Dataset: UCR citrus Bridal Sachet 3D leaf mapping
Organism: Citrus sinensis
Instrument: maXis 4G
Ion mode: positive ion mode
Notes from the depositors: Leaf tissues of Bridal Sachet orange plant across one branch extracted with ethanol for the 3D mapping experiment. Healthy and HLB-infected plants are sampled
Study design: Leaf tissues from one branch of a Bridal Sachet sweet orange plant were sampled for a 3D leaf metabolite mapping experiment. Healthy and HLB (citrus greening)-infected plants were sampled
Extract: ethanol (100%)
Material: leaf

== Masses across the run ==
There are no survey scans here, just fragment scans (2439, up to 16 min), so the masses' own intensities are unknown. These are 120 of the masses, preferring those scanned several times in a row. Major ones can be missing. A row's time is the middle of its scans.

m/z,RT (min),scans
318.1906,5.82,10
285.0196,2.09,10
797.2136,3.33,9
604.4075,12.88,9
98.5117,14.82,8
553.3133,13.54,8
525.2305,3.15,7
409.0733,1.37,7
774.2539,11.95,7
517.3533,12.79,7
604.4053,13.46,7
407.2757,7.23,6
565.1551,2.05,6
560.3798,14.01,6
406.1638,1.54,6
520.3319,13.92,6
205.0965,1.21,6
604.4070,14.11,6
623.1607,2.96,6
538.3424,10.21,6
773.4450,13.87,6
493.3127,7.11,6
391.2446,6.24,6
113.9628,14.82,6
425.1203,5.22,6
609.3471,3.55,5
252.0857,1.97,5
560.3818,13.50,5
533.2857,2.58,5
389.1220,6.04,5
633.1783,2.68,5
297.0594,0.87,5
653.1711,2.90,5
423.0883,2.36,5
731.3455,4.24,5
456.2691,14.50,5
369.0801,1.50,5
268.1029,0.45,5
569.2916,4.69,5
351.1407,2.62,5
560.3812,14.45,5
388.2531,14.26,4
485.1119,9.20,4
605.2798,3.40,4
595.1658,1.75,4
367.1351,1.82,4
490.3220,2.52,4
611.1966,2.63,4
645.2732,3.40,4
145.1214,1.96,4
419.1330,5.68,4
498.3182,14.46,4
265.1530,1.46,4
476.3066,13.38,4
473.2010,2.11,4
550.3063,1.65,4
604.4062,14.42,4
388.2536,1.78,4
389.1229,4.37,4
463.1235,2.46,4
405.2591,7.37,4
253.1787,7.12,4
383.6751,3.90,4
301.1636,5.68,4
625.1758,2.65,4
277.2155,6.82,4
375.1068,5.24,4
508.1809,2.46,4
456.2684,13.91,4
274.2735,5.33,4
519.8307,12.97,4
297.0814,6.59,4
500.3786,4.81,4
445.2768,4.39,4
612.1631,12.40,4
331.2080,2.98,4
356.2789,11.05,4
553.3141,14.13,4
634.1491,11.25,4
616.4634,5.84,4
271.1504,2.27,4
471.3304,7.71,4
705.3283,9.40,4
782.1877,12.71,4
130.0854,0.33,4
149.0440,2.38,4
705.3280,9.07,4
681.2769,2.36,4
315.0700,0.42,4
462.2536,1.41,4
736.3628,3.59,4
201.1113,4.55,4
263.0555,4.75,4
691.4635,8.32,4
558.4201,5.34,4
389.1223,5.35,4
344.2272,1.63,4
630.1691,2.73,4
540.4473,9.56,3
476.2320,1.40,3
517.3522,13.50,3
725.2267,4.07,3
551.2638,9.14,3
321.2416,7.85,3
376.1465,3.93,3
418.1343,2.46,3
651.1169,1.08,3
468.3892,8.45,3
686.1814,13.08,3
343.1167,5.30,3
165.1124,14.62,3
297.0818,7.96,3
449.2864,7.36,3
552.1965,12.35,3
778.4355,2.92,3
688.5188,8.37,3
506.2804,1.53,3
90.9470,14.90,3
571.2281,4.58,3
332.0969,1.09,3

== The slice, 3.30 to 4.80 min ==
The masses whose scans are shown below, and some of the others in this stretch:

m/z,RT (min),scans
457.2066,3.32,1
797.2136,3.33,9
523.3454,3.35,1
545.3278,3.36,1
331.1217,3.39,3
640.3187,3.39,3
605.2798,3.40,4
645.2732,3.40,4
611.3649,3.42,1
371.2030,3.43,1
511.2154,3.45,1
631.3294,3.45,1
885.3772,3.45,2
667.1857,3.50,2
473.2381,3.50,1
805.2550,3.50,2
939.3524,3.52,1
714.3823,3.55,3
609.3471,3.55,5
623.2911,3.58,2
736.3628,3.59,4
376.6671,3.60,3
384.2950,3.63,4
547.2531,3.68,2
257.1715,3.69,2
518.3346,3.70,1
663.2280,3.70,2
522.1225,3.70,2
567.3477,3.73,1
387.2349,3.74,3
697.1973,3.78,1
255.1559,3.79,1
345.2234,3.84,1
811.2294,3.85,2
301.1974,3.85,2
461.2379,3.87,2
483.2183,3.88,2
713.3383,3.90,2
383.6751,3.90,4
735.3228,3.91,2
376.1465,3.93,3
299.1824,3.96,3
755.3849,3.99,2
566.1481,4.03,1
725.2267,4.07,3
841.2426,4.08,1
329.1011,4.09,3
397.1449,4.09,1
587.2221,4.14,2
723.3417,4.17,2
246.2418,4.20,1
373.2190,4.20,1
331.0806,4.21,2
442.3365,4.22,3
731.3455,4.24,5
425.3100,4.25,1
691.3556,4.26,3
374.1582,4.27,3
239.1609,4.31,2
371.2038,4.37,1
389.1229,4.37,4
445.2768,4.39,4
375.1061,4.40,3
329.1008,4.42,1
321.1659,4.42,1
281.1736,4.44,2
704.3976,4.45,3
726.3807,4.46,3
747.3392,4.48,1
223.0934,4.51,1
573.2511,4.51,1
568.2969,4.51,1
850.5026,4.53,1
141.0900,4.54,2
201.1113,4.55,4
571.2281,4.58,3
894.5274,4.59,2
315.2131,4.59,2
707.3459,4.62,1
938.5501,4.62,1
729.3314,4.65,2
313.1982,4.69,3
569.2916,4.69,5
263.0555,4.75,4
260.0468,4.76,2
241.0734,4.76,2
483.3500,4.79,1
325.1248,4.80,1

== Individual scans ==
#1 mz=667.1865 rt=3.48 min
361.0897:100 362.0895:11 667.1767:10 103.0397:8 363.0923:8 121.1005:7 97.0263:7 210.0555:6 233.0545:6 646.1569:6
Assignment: Tentative composition C30H35O17+. Confidence 0.84.
Peak assignments: 103.0397 = C4H7O3+; 121.1005 = C9H13+; 361.0897 = C18H17O8+; 667.1767 = precursor

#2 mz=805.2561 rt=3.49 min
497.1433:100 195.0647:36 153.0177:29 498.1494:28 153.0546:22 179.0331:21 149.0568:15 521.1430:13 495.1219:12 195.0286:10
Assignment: Tentative composition C38H45O19+. Confidence 0.51.
Peak assignments: 153.0177 = C7H5O4+; 153.0546 = C8H9O3+; 179.0331 = C9H7O4+; 195.0286 = C9H7O5+; 195.0647 = C10H11O4+; 521.1430 = C28H25O10+

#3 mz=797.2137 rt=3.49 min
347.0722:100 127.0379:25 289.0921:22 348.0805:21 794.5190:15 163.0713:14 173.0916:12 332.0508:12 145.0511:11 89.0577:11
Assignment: Tentative composition C35H41O21+. Confidence 0.70.
Peak assignments: 127.0379 = C6H7O3+; 289.0921 = C12H17O8+

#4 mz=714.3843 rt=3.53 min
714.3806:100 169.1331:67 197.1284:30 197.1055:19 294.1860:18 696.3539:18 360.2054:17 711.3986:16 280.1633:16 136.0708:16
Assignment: C35H52N7O9+; most likely C35H51N7O9 as [M+H]+. No structure assigned. Confidence 0.92. Likely class: Carboxylic acids and derivatives. A better scan would help confirm this.
Peak assignments: 136.0708 = C3H10N3O3+; 169.1331 = C9H17N2O+; 197.1055 = C13H13N2+; 197.1284 = C10H17N2O2+; 280.1633 = C14H22N3O3+; 714.3806 = precursor
Chance of each structure for C35H51N7O9 [M+H]+: CC(C)C1NC(=O)C2CCCN2C(=O)C(C(C)C)NC(=O)C2CCCN2C(=O)C(C(C)O)NC(=O)CNC(=O)C(Cc2ccc(O)cc2)NC1=O (in silico): 0.19; other: 0.81

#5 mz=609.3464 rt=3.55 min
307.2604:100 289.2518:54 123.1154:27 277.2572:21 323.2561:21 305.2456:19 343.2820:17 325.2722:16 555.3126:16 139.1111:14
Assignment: Precursor loses 3 H2O to 555.3126. No formula scored well. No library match.

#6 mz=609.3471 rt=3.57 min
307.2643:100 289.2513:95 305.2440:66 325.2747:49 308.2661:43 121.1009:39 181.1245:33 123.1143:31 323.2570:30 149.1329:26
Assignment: Fragments with one fitting formula: 149.1329 C11H17+, 121.1009 C9H13+. No formula scored well. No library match.

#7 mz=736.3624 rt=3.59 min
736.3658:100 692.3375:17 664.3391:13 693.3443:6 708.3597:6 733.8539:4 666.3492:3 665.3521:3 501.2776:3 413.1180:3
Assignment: Elutes with scan 4, and together they fit one molecule, C35H51N7O9, as [M+H]+ there and [M+Na]+ here. So this ion is probably C35H51N7NaO9+.
Peak assignments: 665.3521 = C34H50N4NaO8+ (loss of CHN3O); 736.3658 = precursor

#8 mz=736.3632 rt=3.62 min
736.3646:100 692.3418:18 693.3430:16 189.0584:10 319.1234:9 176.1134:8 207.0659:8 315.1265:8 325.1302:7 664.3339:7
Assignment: Comes out with scan 4, and the two masses fit one molecule, C35H51N7O9, as [M+H]+ there and [M+Na]+ here. The ion is then C35H51N7NaO9+.
Peak assignments: 176.1134 = C5H14N5O2+; 736.3646 = precursor

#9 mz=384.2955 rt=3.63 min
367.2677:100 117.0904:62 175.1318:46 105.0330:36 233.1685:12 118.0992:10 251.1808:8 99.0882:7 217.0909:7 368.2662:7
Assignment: Tentative composition C18H42NO7+. Confidence 0.58.
Peak assignments: 105.0330 = C7H5O+; 117.0904 = C6H13O2+; 175.1318 = C9H19O3+; 367.2677 = C18H39O7+ (loss of NH3); 368.2662 = C17H38NO7+ (loss of CH4)
Chance of each structure for C18H38O7 [M+NH4]+: OCCCOCCCOCCCOCCCOCCCOCCCO: 0.38; other: 0.62

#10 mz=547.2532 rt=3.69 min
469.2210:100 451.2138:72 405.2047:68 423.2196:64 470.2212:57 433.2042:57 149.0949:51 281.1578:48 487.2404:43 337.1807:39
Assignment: Tentative composition C29H39O10+. Confidence 0.86.
Peak assignments: 149.0949 = C10H13O+; 281.1578 = C12H25O7+; 337.1807 = C22H25O3+; 405.2047 = C26H29O4+; 433.2042 = C20H33O10+; 451.2138 = C27H31O6+; 469.2210 = C27H33O7+ (loss of C2H6O3)

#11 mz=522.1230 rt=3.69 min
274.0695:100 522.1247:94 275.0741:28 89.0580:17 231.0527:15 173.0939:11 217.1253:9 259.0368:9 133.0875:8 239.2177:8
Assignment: Fragments with one fitting formula: 89.0580 C4H9O2+. No formula scored well. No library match.

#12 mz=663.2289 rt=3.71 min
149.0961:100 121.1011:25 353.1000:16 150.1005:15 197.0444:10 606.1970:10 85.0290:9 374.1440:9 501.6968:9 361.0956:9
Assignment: Fragments with one fitting formula: 121.1011 C9H13+, 85.0290 C4H5O2+. No formula scored well. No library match.

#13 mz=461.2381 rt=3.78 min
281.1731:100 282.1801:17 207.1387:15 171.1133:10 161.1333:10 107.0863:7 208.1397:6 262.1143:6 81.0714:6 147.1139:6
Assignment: Precursor loses C6H12O6 to 281.1731. Fragments with one fitting formula: 107.0863 C8H11+. No formula scored well. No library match.

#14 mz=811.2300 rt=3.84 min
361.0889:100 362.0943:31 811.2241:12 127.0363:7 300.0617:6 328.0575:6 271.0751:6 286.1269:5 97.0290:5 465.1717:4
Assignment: Tentative composition C36H43O21+. A better scan would help confirm this. Confidence 0.79.
Peak assignments: 97.0290 = C5H5O2+; 271.0751 = C19H11O2+; 361.0889 = C18H17O8+; 465.1717 = C23H29O10+; 811.2241 = precursor

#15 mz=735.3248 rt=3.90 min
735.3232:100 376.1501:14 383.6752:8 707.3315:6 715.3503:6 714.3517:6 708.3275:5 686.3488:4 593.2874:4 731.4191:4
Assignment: Tentatively Citrusin II, CC1NC(=O)C2CCCN2C(=O)CNC(=O)CNC(=O)C(Cc2c[nH]c3ccccc23)NC(=O)C(Cc2ccccc2)NC(=O)C2CCCN2C1=O or a related isomer (C37H44N8O7, [M+Na]+). A better scan would help confirm this. Confidence 0.51.
Peak assignments: 707.3315 = C36H44N8NaO6+ (loss of CO); 735.3232 = precursor

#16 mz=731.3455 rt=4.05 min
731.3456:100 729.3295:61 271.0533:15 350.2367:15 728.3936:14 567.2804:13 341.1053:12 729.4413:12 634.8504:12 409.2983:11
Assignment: Tentative composition C37H47N8O8+. Another ion of the same compound would help confirm this. Confidence 0.50.
Peak assignments: 350.2367 = C14H32N5O5+; 731.3456 = precursor

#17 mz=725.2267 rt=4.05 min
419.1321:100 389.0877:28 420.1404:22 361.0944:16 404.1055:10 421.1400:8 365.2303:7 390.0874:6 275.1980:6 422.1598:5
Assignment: Tentatively Natsudaidain 3-(4-O-3-hydroxy-3-methylglutaroylglucoside), COc1ccc(-c2oc3c(OC)c(OC)c(OC)c(OC)c3c(=O)c2OC2OC(CO)C(OC(=O)CC(C)(O)CC(=O)O)C(O)C2O)cc1OC or a related isomer (C33H40O18, [M+H]+). Confidence 0.52. Likely class: Flavonoids.
Peak assignments: 275.1980 = C18H27O2+; 361.0944 = C11H21O13+; 365.2303 = C21H33O5+; 419.1321 = C21H23O9+
Chance of each structure for C33H40O18 [M+H]+: Natsudaidain 3-(4-O-3-hydroxy-3-methylglutaroylglucoside), COc1ccc(-c2oc3c(OC)c(OC)c(OC)c(OC)c3c(=O)c2OC2OC(CO)C(OC(=O)CC(C)(O)CC(=O)O)C(O)C2O)cc1OC: 0.43; COc1ccc(-c2oc3c(OC)c(OC)c(OC)c(OC)c3c(=O)c2OC2OC(COC(=O)CC(C)(O)CC(=O)O)C(O)C(O)C2O)cc1OC: 0.36; other: 0.21

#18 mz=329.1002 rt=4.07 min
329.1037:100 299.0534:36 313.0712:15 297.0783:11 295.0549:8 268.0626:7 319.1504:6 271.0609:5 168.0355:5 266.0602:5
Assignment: C18H17O6+; most likely C18H16O6 as [M+H]+. No structure assigned.

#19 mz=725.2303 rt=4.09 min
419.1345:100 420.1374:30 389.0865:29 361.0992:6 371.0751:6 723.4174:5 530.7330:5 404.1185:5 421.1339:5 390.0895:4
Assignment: Tentatively Natsudaidain 3-(4-O-3-hydroxy-3-methylglutaroylglucoside), COc1ccc(-c2oc3c(OC)c(OC)c(OC)c(OC)c3c(=O)c2OC2OC(CO)C(OC(=O)CC(C)(O)CC(=O)O)C(O)C2O)cc1OC or a related isomer (C33H40O18, [M+H]+). Confidence 0.52. Likely class: Flavonoids.
Peak assignments: 371.0751 = C19H15O8+; 389.0865 = C19H17O9+; 421.1339 = C17H25O12+
Chance of each structure for C33H40O18 [M+H]+: Natsudaidain 3-(4-O-3-hydroxy-3-methylglutaroylglucoside), COc1ccc(-c2oc3c(OC)c(OC)c(OC)c(OC)c3c(=O)c2OC2OC(CO)C(OC(=O)CC(C)(O)CC(=O)O)C(O)C2O)cc1OC: 0.43; COc1ccc(-c2oc3c(OC)c(OC)c(OC)c(OC)c3c(=O)c2OC2OC(COC(=O)CC(C)(O)CC(=O)O)C(O)C(O)C2O)cc1OC: 0.36; other: 0.21

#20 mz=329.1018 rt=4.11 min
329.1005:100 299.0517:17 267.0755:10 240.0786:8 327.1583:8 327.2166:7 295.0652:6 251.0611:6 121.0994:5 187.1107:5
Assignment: Tentative composition C18H17O6+.

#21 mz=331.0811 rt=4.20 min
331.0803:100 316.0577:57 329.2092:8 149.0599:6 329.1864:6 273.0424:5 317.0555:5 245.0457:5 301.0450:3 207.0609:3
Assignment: Tentative composition C17H15O7+. Confidence 0.69. Likely class: Flavonoids.
Peak assignments: 149.0599 = C9H9O2+; 245.0457 = C13H9O5+ (loss of C4H6O2); 331.0803 = precursor

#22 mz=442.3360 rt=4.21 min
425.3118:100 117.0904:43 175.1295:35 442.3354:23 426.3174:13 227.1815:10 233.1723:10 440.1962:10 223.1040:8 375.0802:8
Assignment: Tentative composition C21H48NO8+. Another ion of the same compound would help confirm this. Confidence 0.70.
Peak assignments: 117.0904 = C6H13O2+; 233.1723 = C12H25O4+; 425.3118 = C21H45O8+ (loss of NH3); 442.3354 = precursor

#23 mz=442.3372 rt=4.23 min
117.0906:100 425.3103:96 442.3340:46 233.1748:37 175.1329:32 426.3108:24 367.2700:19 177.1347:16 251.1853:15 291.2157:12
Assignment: Tentatively PPG (7), CC(O)COC(C)COC(C)COC(C)COC(C)COC(C)COC(C)CO or a related isomer (C21H44O8, [M+NH4]+). Confidence 0.54. Likely class: Organooxygen compounds.
Peak assignments: 117.0906 = C6H13O2+; 175.1329 = C9H19O3+; 233.1748 = C12H25O4+; 251.1853 = C12H27O5+; 425.3103 = C21H45O8+ (loss of NH3); 442.3340 = precursor
Chance of each structure for C21H44O8 [M+NH4]+: PPG (7), CC(O)COC(C)COC(C)COC(C)COC(C)COC(C)COC(C)CO: 0.21; OCCCOCCCOCCCOCCCOCCCOCCCOCCCO: 0.10; CC(O)COCC(C)OCC(C)OCC(C)OCC(C)OCC(C)OCC(C)O: 0.05; other: 0.64

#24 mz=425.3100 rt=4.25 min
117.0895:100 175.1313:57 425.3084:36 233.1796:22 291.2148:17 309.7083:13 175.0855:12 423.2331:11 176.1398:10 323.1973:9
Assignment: Elutes with scan 23, and together they fit one molecule, C21H44O8, as [M+NH4]+ there and [M+H]+ here. [M+H]+ of C21H44O8, probably PPG (7), CC(O)COC(C)COC(C)COC(C)COC(C)COC(C)COC(C)CO. Confidence 0.83. Likely class: Organooxygen compounds.
Peak assignments: 117.0895 = C6H13O2+; 175.1313 = C9H19O3+; 291.2148 = C15H31O5+; 425.3084 = precursor
Chance of each structure for C21H44O8 [M+H]+: PPG (7), CC(O)COC(C)COC(C)COC(C)COC(C)COC(C)COC(C)CO: 0.83; CC(O)COCC(C)OCC(C)OCC(C)OCC(C)OCC(C)OCC(C)O: 0.04; other: 0.13

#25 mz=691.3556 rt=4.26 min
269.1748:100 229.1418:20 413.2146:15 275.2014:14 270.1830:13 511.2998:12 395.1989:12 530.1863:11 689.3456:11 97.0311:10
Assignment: No formula scored well. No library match.

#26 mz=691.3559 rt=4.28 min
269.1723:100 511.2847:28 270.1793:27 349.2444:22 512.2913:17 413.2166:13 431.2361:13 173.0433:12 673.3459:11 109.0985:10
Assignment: Precursor loses H2O to 673.3459. Ranked ion formulas (unconfirmed): C39H51N2O9+ 0.11. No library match.

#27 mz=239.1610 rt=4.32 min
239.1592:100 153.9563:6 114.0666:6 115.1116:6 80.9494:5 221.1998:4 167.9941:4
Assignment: Composition C12H24NaO3+; not identified further. Another ion of the same compound would help confirm this.

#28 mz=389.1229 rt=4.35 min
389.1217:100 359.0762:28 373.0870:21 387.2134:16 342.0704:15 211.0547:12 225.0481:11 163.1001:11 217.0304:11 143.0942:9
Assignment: Tentative composition C20H21O8+.

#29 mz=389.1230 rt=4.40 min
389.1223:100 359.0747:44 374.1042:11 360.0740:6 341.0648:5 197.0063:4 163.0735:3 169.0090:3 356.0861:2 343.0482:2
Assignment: C20H21O8+; most likely C20H20O8 as [M+H]+. No structure assigned. Confidence 0.84. Likely class: Flavonoids. A better scan would help confirm this.
Peak assignments: 163.0735 = C10H11O2+; 197.0063 = C8H5O6+; 341.0648 = C18H13O7+; 359.0747 = C18H15O8+ (loss of C2H6); 389.1223 = precursor

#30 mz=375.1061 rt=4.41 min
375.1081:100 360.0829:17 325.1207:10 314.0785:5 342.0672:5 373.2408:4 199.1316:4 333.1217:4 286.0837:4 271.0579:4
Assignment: Tentative composition C19H19O8+.

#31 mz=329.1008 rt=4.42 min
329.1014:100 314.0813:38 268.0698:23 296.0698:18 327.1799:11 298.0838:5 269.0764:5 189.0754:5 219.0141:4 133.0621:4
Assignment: C18H17O6+; most likely C18H16O6 as [M+H]+. No structure assigned.

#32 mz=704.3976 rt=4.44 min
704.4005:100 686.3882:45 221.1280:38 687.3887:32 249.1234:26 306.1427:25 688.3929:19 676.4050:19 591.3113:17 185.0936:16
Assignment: C34H54N7O9+; most likely C34H53N7O9 as [M+H]+. No structure assigned. Confidence 0.83. Likely class: Carboxylic acids and derivatives. A better scan would help confirm this.
Peak assignments: 221.1280 = C12H17N2O2+; 249.1234 = C13H17N2O3+; 676.4050 = C33H54N7O8+ (loss of CO); 686.3882 = C34H52N7O8+ (loss of H2O); 704.4005 = precursor

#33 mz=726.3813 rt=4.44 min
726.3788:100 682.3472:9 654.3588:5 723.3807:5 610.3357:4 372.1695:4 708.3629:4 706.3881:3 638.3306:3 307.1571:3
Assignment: Elutes with scan 32, and together they fit one molecule, C34H53N7O9, as [M+H]+ there and [M+Na]+ here. The ion is then C34H53N7NaO9+.
Peak assignments: 708.3629 = C34H51N7NaO8+ (loss of H2O); 726.3788 = precursor

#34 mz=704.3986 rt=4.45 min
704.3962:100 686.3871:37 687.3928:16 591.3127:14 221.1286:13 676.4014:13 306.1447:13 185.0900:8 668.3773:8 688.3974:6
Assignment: C34H54N7O9+; most likely C34H53N7O9 as [M+H]+. No structure assigned. Confidence 0.87. Likely class: Carboxylic acids and derivatives.
Peak assignments: 221.1286 = C12H17N2O2+; 668.3773 = C34H50N7O7+ (loss of 2 H2O); 676.4014 = C33H54N7O8+ (loss of CO); 686.3871 = C34H52N7O8+ (loss of H2O); 704.3962 = precursor

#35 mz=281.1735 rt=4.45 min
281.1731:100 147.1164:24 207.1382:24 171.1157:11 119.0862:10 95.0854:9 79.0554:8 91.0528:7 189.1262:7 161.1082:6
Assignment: C16H25O4+; most likely C16H24O4 as [M+H]+. No structure assigned. Confidence 0.82.
Peak assignments: 79.0554 = C6H7+; 91.0528 = C7H7+; 95.0854 = C7H11+; 119.0862 = C9H11+; 147.1164 = C11H15+; 171.1157 = C13H15+; 189.1262 = C13H17O+ (loss of C3H8O3); 207.1382 = C13H19O2+ (loss of C3H6O2); 281.1731 = precursor
Chance of each structure for C16H24O4 [M+H]+: methyl 2-[3-(2-methoxy-2-oxoethyl)-1-adamantyl]acetate, COC(=O)CC12CC3CC(C1)CC(CC(=O)OC)(C3)C2: 0.29; other: 0.71

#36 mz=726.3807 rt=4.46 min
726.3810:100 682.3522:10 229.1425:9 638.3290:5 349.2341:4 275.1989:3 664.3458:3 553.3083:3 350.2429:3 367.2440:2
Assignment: Elutes with scan 32, and the two masses fit one molecule, C34H53N7O9, as [M+H]+ there and [M+Na]+ here. The ion is then C34H53N7NaO9+.

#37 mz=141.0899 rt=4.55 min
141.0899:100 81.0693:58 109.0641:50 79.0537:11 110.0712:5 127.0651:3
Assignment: Composition C8H13O2+; not identified further. A better scan would help confirm this. Confidence 0.98.
Peak assignments: 79.0537 = C6H7+ (loss of C2H6O2); 81.0693 = C6H9+ (loss of C2H4O2); 109.0641 = C7H9O+ (loss of CH4O); 141.0899 = precursor

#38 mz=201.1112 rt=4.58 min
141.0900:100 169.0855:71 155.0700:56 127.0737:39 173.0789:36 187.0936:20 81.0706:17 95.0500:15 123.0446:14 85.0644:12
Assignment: C10H17O4+; most likely C10H16O4 as [M+H]+. No structure assigned. Confidence 0.86.
Peak assignments: 81.0706 = C6H9+; 85.0644 = C5H9O+; 95.0500 = C6H7O+; 123.0446 = C7H7O2+; 127.0737 = C7H11O2+ (loss of C3H6O2); 141.0900 = C8H13O2+ (loss of C2H4O2); 155.0700 = C8H11O3+ (loss of C2H6O); 169.0855 = C9H13O3+ (loss of CH4O); 173.0789 = C8H13O4+ (loss of C2H4)

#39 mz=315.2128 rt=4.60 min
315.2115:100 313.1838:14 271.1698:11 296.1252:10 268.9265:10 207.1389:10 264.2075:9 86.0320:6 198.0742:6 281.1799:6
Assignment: Composition C15H32NaO5+; not identified further. Another ion of the same compound would help confirm this.

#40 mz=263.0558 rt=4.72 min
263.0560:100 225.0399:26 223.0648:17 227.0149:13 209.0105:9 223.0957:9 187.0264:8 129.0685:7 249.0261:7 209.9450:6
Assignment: Reads as siloxane background ion. A better scan would help confirm this. Confidence 0.93.

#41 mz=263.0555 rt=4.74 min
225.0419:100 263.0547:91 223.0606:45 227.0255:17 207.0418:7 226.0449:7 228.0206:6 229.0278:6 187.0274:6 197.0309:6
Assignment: Reads as siloxane background ion. Confidence 0.95.

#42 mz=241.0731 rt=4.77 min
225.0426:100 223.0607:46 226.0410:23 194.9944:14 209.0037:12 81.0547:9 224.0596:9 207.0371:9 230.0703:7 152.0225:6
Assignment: Reads as siloxane background ion. A better scan would help confirm this. Confidence 0.93.

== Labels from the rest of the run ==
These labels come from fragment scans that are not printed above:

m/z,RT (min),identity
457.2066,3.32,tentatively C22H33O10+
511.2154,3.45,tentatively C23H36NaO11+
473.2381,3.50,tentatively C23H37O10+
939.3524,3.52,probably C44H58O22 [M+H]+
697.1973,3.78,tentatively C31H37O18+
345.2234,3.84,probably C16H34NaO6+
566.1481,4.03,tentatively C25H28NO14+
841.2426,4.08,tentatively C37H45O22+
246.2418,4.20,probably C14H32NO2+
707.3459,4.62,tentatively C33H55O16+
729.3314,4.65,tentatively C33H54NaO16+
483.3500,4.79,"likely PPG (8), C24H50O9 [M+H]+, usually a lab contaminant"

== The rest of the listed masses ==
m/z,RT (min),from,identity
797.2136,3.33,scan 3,tentatively C35H41O21+
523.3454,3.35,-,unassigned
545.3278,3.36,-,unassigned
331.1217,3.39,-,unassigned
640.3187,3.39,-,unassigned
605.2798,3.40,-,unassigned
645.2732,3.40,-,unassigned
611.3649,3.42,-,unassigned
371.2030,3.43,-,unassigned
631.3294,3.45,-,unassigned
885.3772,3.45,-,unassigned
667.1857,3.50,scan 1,tentatively C30H35O17+
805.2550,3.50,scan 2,tentatively C38H45O19+
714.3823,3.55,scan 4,probably C35H51N7O9 [M+H]+
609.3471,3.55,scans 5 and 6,unassigned
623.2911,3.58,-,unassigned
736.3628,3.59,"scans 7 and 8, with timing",probably [M+Na]+ of the molecule that gives 714.3823 (C35H51N7O9)
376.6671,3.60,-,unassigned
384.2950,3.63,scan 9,tentatively C18H42NO7+
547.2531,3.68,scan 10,tentatively C29H39O10+
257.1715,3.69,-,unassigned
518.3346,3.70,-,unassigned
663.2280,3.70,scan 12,unassigned
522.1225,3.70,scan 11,unassigned
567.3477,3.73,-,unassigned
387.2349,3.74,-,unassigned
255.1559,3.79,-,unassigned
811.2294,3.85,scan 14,tentatively C36H43O21+
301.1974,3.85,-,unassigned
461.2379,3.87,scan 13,unassigned
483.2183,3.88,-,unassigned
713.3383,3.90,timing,probably [M+H]+ of the molecule that gives 735.3228 (tentatively Citrusin II or an isomer)
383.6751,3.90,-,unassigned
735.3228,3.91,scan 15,"tentatively Citrusin II or an isomer, C37H44N8O7 [M+Na]+"
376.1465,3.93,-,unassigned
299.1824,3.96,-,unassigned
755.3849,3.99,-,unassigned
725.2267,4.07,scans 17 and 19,"tentatively Natsudaidain 3-(4-O-3-hydroxy-3-methylglutaroylglucoside) or an isomer, C33H40O18 [M+H]+"
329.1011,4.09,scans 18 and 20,probably C18H16O6 [M+H]+
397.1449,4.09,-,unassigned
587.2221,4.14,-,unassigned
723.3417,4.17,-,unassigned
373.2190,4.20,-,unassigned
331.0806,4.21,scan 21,tentatively C17H15O7+
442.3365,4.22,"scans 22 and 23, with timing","probably [M+NH4]+ of the molecule that gives 425.3100 (likely PPG (7)), usually a lab contaminant"
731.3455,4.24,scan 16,tentatively C37H47N8O8+
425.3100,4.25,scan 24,"likely PPG (7), C21H44O8 [M+H]+, usually a lab contaminant"
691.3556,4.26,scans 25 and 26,unassigned
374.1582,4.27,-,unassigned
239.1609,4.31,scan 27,probably C12H24NaO3+
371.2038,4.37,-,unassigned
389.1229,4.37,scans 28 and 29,probably C20H20O8 [M+H]+
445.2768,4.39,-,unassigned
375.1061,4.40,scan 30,tentatively C19H19O8+
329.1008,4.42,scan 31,probably C18H16O6 [M+H]+
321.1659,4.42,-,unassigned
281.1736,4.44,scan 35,probably C16H24O4 [M+H]+
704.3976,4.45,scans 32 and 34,probably C34H53N7O9 [M+H]+
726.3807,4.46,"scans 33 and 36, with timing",probably [M+Na]+ of the molecule that gives 704.3976 (C34H53N7O9)
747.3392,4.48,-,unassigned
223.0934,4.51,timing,probably [M+Na]+ of the molecule that gives 201.1113 (C10H16O4)
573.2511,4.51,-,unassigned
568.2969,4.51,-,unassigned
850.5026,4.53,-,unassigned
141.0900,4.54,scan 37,probably C8H13O2+
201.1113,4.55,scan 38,probably C10H16O4 [M+H]+
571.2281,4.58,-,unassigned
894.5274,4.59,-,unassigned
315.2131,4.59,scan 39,probably C15H32NaO5+
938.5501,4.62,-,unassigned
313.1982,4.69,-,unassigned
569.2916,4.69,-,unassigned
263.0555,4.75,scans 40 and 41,probably a siloxane background ion
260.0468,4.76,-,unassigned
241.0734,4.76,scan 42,probably a siloxane background ion
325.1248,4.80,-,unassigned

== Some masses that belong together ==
- At 3.55 min, 2 masses probably come from one molecule, C35H51N7O9: 714.3823 [M+H]+ and 736.3628 [M+Na]+.
- At 3.91 min, 2 masses probably come from one molecule, tentatively Citrusin II or an isomer (C37H44N8O7): 735.3228 [M+Na]+ and 713.3383 [M+H]+.
- At 4.25 min, 2 masses probably come from one molecule, likely PPG (7) (C21H44O8), usually a lab contaminant: 425.3100 [M+H]+ and 442.3365 [M+NH4]+.
- At 4.45 min, 2 masses probably come from one molecule, C34H53N7O9: 704.3976 [M+H]+ and 726.3807 [M+Na]+.
- At 4.55 min, 2 masses probably come from one molecule, C10H16O4: 201.1113 [M+H]+ and 223.0934 [M+Na]+.